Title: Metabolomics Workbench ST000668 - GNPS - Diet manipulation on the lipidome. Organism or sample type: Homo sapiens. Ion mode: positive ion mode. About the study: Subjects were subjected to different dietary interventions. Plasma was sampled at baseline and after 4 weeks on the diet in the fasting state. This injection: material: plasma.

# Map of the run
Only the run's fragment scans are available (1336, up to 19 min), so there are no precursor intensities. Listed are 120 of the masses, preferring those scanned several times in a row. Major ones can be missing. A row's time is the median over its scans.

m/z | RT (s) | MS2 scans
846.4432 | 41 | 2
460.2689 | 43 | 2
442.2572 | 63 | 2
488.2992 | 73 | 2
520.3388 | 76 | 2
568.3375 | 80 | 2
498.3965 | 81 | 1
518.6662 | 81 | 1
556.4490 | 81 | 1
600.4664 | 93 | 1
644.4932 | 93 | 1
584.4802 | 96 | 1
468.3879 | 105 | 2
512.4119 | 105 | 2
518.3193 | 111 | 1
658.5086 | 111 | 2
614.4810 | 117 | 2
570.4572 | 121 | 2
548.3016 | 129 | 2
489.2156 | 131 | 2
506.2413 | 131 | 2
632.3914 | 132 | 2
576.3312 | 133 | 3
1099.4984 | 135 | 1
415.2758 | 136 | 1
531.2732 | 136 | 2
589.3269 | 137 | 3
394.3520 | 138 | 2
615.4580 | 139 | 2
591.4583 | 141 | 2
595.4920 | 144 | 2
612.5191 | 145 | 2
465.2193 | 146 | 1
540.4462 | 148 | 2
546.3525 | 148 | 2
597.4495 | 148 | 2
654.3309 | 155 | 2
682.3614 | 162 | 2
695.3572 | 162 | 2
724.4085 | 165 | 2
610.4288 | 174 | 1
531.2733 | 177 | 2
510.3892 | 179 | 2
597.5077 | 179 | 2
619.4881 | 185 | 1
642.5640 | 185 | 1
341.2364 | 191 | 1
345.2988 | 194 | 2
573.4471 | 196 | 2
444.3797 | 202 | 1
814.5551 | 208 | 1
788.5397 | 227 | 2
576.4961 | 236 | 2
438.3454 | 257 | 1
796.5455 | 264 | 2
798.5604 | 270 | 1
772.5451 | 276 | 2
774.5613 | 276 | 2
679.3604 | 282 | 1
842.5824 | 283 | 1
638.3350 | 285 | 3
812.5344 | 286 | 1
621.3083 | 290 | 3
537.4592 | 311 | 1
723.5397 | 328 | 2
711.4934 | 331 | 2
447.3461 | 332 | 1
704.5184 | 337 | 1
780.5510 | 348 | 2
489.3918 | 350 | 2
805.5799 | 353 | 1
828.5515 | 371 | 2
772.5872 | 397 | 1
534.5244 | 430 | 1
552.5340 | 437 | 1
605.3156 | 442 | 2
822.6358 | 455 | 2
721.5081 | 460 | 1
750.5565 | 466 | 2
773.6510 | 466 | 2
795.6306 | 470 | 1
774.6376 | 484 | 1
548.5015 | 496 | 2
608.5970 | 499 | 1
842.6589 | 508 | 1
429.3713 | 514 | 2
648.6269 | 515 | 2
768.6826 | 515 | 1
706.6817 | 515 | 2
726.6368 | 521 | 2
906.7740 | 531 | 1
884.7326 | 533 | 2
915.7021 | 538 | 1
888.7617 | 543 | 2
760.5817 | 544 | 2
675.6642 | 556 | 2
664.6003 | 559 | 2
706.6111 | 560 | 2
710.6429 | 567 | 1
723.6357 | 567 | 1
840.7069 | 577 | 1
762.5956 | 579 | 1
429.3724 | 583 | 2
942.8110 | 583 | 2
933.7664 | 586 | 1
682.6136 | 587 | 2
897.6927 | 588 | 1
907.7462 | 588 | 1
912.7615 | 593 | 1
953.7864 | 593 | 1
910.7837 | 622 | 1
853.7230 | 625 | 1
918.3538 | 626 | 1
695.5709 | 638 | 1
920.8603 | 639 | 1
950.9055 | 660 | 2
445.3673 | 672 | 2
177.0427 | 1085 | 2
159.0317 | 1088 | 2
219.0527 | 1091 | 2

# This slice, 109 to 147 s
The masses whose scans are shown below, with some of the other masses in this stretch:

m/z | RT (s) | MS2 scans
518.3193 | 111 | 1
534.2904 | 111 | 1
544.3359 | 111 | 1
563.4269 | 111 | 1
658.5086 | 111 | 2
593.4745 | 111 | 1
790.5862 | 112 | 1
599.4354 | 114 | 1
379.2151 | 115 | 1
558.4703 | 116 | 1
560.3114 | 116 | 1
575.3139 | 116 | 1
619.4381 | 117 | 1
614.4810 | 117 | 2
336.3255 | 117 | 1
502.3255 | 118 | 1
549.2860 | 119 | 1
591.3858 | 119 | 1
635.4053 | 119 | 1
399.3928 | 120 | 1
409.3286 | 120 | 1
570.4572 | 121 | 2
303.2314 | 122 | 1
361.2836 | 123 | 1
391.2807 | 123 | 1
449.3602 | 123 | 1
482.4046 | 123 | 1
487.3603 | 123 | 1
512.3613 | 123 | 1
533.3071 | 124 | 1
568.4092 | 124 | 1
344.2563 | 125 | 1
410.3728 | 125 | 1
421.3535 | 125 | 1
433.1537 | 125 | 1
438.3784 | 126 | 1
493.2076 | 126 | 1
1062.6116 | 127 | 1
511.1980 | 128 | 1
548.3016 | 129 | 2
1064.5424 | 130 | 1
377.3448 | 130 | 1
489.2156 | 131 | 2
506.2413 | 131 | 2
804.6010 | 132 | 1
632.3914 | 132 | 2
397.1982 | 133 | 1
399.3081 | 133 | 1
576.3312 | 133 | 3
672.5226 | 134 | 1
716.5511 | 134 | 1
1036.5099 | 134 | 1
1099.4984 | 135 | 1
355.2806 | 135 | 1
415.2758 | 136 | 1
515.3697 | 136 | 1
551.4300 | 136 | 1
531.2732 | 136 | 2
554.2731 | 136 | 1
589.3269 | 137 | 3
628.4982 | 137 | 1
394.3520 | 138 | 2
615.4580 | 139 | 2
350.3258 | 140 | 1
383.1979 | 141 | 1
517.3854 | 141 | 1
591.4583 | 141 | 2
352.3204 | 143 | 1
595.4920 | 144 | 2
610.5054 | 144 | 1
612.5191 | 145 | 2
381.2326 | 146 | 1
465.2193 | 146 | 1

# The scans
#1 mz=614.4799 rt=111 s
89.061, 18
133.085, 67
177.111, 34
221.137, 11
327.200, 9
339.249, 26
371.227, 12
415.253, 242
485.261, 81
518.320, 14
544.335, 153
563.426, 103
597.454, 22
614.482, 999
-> Tentative composition C31H68NO10+.

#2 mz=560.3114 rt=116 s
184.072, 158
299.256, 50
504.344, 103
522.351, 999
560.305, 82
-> Tentative composition C26H52KNO7P+. This ion alone may not settle the call. Much of the strong signal is not assigned to this ion.

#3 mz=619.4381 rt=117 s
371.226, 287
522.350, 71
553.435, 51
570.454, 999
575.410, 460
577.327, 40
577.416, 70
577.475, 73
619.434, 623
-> Tentative composition C31H64NaO10+. This ion alone may not settle the call.

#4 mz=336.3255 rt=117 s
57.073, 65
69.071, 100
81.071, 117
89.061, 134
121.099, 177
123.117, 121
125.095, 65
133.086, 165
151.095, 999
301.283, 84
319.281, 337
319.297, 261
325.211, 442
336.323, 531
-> Tentative composition C22H42NO+. The call may need more than this one scan. Much of the strong signal is not assigned to this ion.

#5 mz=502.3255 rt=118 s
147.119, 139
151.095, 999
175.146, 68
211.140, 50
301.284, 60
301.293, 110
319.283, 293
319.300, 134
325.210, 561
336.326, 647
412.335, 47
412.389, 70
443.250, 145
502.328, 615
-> Tentative composition C24H50NNaO6P+. This ion alone may not settle the call.

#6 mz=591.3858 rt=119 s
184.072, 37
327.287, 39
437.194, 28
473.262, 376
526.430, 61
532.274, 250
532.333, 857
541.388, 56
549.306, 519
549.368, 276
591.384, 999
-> Tentative composition C29H60KO9+. This ion alone may not settle the call.

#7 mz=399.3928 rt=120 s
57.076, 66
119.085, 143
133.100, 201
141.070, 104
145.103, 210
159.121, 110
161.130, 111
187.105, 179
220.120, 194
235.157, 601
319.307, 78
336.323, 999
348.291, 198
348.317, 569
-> Small ions: 141.070 C11H9+, 119.085 C9H11+. No formula scored well. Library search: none.

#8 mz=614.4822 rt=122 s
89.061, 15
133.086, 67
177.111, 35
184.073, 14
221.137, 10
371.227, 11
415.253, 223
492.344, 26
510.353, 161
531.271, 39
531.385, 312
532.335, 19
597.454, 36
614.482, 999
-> C31H68NO10+; most likely C31H64O10 as [M+NH4]+. No structure assigned.

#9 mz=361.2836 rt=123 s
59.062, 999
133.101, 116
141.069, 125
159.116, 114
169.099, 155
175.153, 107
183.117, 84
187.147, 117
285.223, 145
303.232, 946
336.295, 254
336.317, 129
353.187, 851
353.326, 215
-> Small ions: 141.069 C11H9+, 133.101 C10H13+. No formula scored well. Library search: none.

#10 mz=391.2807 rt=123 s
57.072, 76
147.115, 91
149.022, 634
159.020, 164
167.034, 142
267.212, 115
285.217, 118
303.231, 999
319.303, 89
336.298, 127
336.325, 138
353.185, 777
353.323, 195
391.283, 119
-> Tentative composition C22H40NaO4+.

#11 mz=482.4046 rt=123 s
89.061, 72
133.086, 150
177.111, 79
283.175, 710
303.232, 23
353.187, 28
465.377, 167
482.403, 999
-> C25H56NO7+; most likely C25H52O7 as [M+NH4]+. No structure assigned. Likely class: Organooxygen compounds.
Annotated peaks:
m/z 482.403 precursor
m/z 465.377 C25H53O7+
m/z 283.175 C12H27O7+
Candidates for C25H52O7 [M+NH4]+, with the chance of each:
0.22 CCCCCCCCCCCCCOCCOCCOCCOCCOCCOCCO
0.10 CCCCCCCCCCCC(C)OCCOCCOCCOCCOCCOCCO (in silico)
0.68 something else

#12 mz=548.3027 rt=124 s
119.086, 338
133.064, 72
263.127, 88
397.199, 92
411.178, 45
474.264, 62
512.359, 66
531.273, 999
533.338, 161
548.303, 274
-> C33H42NO6+; most likely C33H38O6 as [M+NH4]+. No structure assigned.
Annotated peaks:
m/z 548.303 precursor
m/z 531.273 C33H39O6+
m/z 474.264 C30H36NO4+
m/z 411.178 C24H27O6+
m/z 397.199 C24H29O5+
m/z 263.127 C15H19O4+
m/z 133.064 C9H9O+
m/z 119.086 C9H11+

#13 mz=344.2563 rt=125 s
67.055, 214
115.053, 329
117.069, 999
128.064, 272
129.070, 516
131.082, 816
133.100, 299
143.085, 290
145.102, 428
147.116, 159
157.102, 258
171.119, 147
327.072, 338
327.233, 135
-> Tentative composition C22H34NO2+.
Annotated peaks:
m/z 327.233 C22H31O2+
m/z 157.102 C12H13+
m/z 147.116 C11H15+
m/z 143.085 C11H11+
m/z 133.100 C10H13+
m/z 129.070 C10H9+
m/z 117.069 C9H9+
m/z 115.053 C9H7+
m/z 67.055 C5H7+

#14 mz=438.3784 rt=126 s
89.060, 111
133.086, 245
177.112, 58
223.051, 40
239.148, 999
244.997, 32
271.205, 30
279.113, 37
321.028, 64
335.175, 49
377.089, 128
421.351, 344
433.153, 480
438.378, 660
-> C23H52NO6+; most likely C23H48O6 as [M+NH4]+. No structure assigned.
Annotated peaks:
m/z 438.378 precursor
m/z 421.351 C23H49O6+
m/z 239.148 C10H23O6+
Candidates for C23H48O6 [M+NH4]+, with the chance of each:
0.16 2-[2-[2-[2-(2-tridecoxyethoxy)ethoxy]ethoxy]ethoxy]ethanol, CCCCCCCCCCCCCOCCOCCOCCOCCOCCO
0.06 CCCCCCCCCCCC(C)OCCOCCOCCOCCOCCO (in silico)
0.78 something else

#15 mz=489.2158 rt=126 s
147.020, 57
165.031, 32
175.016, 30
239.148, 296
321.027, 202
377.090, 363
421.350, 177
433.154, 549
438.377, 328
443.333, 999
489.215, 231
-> Tentative composition C23H39O7P2+. This ion alone may not settle the call.

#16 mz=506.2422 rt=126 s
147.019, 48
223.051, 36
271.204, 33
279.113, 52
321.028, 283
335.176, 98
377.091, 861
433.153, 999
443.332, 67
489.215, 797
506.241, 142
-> C23H42NO7P2+; most likely C23H38O7P2 as [M+NH4]+. No structure assigned.
Annotated peaks:
m/z 506.241 precursor
m/z 489.215 C23H39O7P2+
m/z 433.153 C19H31O7P2+
m/z 377.091 C15H23O7P2+
m/z 321.028 C11H15O7P2+
m/z 147.019 C5H8O3P+
Candidates for C23H38O7P2 [M+NH4]+, with the chance of each:
0.18 CC(C)(C)c1cc(C(C)(C)C)c(OP2OCC3(CO2)COP(=O)(O)OC3)c(C(C)(C)C)c1 (in silico)
0.82 something else

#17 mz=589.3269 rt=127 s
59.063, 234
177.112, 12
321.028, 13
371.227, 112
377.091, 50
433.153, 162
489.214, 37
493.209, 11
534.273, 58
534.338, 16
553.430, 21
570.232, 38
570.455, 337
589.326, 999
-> Tentative composition C35H45N2O6+. This ion alone may not settle the call.

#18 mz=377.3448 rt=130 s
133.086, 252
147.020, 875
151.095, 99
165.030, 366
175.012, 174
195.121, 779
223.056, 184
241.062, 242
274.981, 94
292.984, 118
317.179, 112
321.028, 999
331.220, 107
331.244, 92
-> Small ions: 133.086 C6H13O3+. Possible markers: 133.086 (polyethylene glycol unit). No formula scored well. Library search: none.

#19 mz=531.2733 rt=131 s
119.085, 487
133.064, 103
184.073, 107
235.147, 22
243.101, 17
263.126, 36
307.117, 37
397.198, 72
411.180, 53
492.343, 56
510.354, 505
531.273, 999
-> Tentative composition C33H39O6+. This ion alone may not settle the call.
Annotated peaks:
m/z 531.273 precursor
m/z 411.180 C24H27O6+
m/z 397.198 C24H29O5+
m/z 307.117 C16H19O6+
m/z 263.126 C15H19O4+
m/z 235.147 C18H19+
m/z 133.064 C9H9O+
m/z 119.085 C9H11+

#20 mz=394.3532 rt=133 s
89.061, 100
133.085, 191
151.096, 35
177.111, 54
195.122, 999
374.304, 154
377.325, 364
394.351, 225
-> C21H48NO5+; most likely C21H44O5 as [M+NH4]+. No structure assigned. Likely class: Organooxygen compounds.
Annotated peaks:
m/z 394.351 precursor
m/z 377.325 C21H45O5+
m/z 195.122 C8H19O5+
Candidates for C21H44O5 [M+NH4]+, with the chance of each:
0.26 2-[2-[2-(2-tridecoxyethoxy)ethoxy]ethoxy]ethanol, CCCCCCCCCCCCCOCCOCCOCCOCCO
0.03 2-[2-[2-[2-(11-methyldodecoxy)ethoxy]ethoxy]ethoxy]ethanol, CC(C)CCCCCCCCCCOCCOCCOCCOCCO
0.71 something else

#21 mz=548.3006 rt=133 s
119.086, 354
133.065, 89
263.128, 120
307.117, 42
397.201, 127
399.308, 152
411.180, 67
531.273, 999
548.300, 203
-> C33H42NO6+; most likely C33H38O6 as [M+NH4]+. No structure assigned.
Annotated peaks:
m/z 548.300 precursor
m/z 531.273 C33H39O6+
m/z 411.180 C24H27O6+
m/z 397.201 C24H29O5+
m/z 307.117 C16H19O6+
m/z 263.128 C15H19O4+
m/z 133.065 C9H9O+
m/z 119.086 C9H11+

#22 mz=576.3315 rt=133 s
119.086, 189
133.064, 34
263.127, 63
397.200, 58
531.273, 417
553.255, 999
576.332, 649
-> Losses from the precursor: C2H7N to 531.273. Small ions: 119.086 C9H11+. No formula scored well. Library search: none.

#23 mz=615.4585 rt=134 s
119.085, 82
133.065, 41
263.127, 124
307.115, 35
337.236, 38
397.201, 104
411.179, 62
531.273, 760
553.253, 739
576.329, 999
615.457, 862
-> Tentative composition C36H64NaO6+. This ion alone may not settle the call. Much of the strong signal is not assigned to this ion.

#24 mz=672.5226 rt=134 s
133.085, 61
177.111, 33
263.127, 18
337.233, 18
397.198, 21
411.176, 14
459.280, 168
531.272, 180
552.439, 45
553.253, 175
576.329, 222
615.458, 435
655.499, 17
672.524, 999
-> C34H74NO11+; most likely C34H70O11 as [M+NH4]+. No structure assigned.

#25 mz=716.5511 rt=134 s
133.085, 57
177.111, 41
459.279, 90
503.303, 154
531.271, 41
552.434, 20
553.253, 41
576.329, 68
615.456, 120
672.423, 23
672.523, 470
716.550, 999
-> Tentative composition C36H78NO12+.

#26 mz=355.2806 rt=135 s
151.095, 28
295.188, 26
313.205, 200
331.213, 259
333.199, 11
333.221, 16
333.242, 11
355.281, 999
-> Tentative composition C19H40NaO4+. This ion alone may not settle the call.

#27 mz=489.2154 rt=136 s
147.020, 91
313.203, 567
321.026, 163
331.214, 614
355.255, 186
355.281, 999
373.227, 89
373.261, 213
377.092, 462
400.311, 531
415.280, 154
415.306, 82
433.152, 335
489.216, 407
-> Comes out with scan 16, and the two masses fit one molecule, C23H38O7P2, as [M+NH4]+ there and [M+H]+ here. That would make the ion C23H39O7P2+.

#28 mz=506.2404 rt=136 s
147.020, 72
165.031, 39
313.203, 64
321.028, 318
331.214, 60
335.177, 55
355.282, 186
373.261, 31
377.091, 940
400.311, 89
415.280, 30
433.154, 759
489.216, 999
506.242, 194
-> C23H42NO7P2+; most likely C23H38O7P2 as [M+NH4]+. No structure assigned.
Annotated peaks:
m/z 506.242 precursor
m/z 489.216 C23H39O7P2+
m/z 433.154 C19H31O7P2+
m/z 377.091 C15H23O7P2+
m/z 355.282 C21H39O4+
m/z 335.177 C19H28O3P+
m/z 331.214 C14H37O4P2+
m/z 321.028 C11H15O7P2+
m/z 147.020 C5H8O3P+
Candidates for C23H38O7P2 [M+NH4]+, with the chance of each:
0.18 CC(C)(C)c1cc(C(C)(C)C)c(OP2OCC3(CO2)COP(=O)(O)OC3)c(C(C)(C)C)c1 (in silico)
0.82 something else

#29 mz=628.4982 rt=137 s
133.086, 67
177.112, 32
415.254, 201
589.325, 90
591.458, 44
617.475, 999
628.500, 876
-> C32H70NO10+; most likely C32H66O10 as [M+NH4]+. No structure assigned.

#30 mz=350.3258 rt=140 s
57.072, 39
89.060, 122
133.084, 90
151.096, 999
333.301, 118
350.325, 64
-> [M+NH4]+ of C19H40O4; a weak lead is 2-[2-(2-tridecoxyethoxy)ethoxy]ethanol, CCCCCCCCCCCCCOCCOCCOCCO or something close to it.
Annotated peaks:
m/z 350.325 precursor
m/z 333.301 C19H41O4+
m/z 151.096 C6H15O4+

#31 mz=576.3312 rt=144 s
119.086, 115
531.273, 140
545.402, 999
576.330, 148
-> Losses from the precursor: C2H7N to 531.273. Small ions: 119.086 C9H11+. No formula scored well. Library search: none.

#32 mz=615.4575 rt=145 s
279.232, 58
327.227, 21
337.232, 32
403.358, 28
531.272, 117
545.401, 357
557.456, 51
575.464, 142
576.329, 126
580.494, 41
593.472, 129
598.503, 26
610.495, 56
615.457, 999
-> Tentative composition C36H64NaO6+. This ion alone may not settle the call.

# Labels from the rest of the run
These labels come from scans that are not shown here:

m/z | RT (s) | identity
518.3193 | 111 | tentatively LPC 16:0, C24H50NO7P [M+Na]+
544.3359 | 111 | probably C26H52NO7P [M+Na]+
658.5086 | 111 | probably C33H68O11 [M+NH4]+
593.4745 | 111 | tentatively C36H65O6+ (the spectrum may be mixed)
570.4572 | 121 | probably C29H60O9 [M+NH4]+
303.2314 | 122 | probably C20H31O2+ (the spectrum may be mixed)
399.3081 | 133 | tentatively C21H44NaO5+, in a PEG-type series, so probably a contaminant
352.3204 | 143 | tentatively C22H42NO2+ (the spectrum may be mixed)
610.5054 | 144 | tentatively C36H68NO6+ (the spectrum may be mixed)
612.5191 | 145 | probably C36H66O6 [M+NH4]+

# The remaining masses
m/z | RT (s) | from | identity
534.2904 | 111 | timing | probably [M+K]+ of the molecule that gives 518.3193 (tentatively LPC 16:0)
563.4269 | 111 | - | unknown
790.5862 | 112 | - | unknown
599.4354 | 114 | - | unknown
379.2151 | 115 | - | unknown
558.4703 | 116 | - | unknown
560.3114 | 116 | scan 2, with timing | probably [M+K]+ of the molecule that gives 544.3359 (C26H52NO7P)
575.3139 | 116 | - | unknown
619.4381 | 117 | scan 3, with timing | probably [M+Na]+ of the molecule that gives 614.4810 (C31H64O10)
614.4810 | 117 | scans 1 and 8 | probably C31H64O10 [M+NH4]+
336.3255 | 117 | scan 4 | tentatively C22H42NO+ (the spectrum may be mixed)
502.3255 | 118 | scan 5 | tentatively C24H50NNaO6P+
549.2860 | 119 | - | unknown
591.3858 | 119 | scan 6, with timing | probably [M+K]+ of the molecule that gives 570.4572 (C29H60O9)
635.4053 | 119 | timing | probably [M+K]+ of the molecule that gives 614.4810 (C31H64O10)
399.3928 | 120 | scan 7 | unknown
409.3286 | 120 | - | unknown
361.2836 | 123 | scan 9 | unknown
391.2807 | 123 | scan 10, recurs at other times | tentatively C22H40NaO4+ (perhaps background, or a peak's tail)
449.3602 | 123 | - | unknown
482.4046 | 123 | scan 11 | probably C25H52O7 [M+NH4]+
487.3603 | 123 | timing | probably [M+Na]+ of the molecule that gives 482.4046 (C25H52O7)
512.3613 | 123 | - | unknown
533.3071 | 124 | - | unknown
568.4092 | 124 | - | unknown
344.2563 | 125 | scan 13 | tentatively C22H34NO2+
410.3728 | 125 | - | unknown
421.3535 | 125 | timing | probably [M+H]+ of the molecule that gives 438.3784 (C23H48O6)
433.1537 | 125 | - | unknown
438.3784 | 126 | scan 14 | probably C23H48O6 [M+NH4]+
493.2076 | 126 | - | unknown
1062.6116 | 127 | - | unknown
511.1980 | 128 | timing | probably [M+Na]+ of the molecule that gives 506.2413 (C23H38O7P2)
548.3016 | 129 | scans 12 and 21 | probably C33H38O6 [M+NH4]+
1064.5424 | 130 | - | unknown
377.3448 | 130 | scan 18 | unknown
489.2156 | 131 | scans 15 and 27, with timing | probably [M+H]+ of the molecule that gives 506.2413 (C23H38O7P2)
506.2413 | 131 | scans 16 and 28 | probably C23H38O7P2 [M+NH4]+
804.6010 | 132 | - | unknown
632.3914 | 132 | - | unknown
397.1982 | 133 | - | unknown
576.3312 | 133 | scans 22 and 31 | unknown
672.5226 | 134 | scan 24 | probably C34H70O11 [M+NH4]+, in a PEG-type series, so probably a contaminant
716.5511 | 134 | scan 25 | tentatively C36H78NO12+, in a PEG-type series, so probably a contaminant
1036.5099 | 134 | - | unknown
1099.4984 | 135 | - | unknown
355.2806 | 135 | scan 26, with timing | probably [M+Na]+ of the molecule that gives 350.3258 (tentatively 2-[2-(2-tridecoxyethoxy)ethoxy]ethanol or an isomer), usually a lab contaminant
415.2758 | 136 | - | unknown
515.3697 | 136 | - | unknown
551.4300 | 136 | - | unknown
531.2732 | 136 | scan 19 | tentatively C33H39O6+
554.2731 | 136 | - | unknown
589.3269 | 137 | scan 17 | tentatively C35H45N2O6+
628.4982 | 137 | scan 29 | probably C32H66O10 [M+NH4]+, in a PEG-type series, so probably a contaminant
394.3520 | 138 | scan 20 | probably C21H44O5 [M+NH4]+
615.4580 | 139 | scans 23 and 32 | tentatively C36H64NaO6+ (the spectrum may be mixed)
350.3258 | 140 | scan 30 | tentatively 2-[2-(2-tridecoxyethoxy)ethoxy]ethanol or an isomer, C19H40O4 [M+NH4]+, usually a lab contaminant
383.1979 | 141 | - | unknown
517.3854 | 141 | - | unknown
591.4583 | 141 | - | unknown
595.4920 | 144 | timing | probably [M+H]+ of the molecule that gives 612.5191 (C36H66O6)
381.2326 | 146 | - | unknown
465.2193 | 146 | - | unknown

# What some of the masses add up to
- At 111 s, 2 masses probably come from one molecule, tentatively LPC 16:0 (C24H50NO7P): 518.3193 [M+Na]+ and 534.2904 [M+K]+.
- At 111 s, 2 masses probably come from one molecule, C26H52NO7P: 544.3359 [M+Na]+ and 560.3114 [M+K]+.
- At 117 s, 3 masses probably come from one molecule, C31H64O10: 614.4810 [M+NH4]+, 619.4381 [M+Na]+ and 635.4053 [M+K]+.
- At 121 s, 2 masses probably come from one molecule, C29H60O9: 570.4572 [M+NH4]+ and 591.3858 [M+K]+.
- At 123 s, 2 masses probably come from one molecule, C25H52O7: 482.4046 [M+NH4]+ and 487.3603 [M+Na]+.
- At 126 s, 2 masses probably come from one molecule, C23H48O6: 438.3784 [M+NH4]+ and 421.3535 [M+H]+.
- At 131 s, 3 masses probably come from one molecule, C23H38O7P2: 506.2413 [M+NH4]+, 489.2156 [M+H]+ and 511.1980 [M+Na]+.
- At 140 s, 2 masses probably come from one molecule, tentatively 2-[2-(2-tridecoxyethoxy)ethoxy]ethanol or an isomer (C19H40O4), usually a lab contaminant: 350.3258 [M+NH4]+ and 355.2806 [M+Na]+.
- At 145 s, 2 masses probably come from one molecule, C36H66O6: 612.5191 [M+NH4]+ and 595.4920 [M+H]+.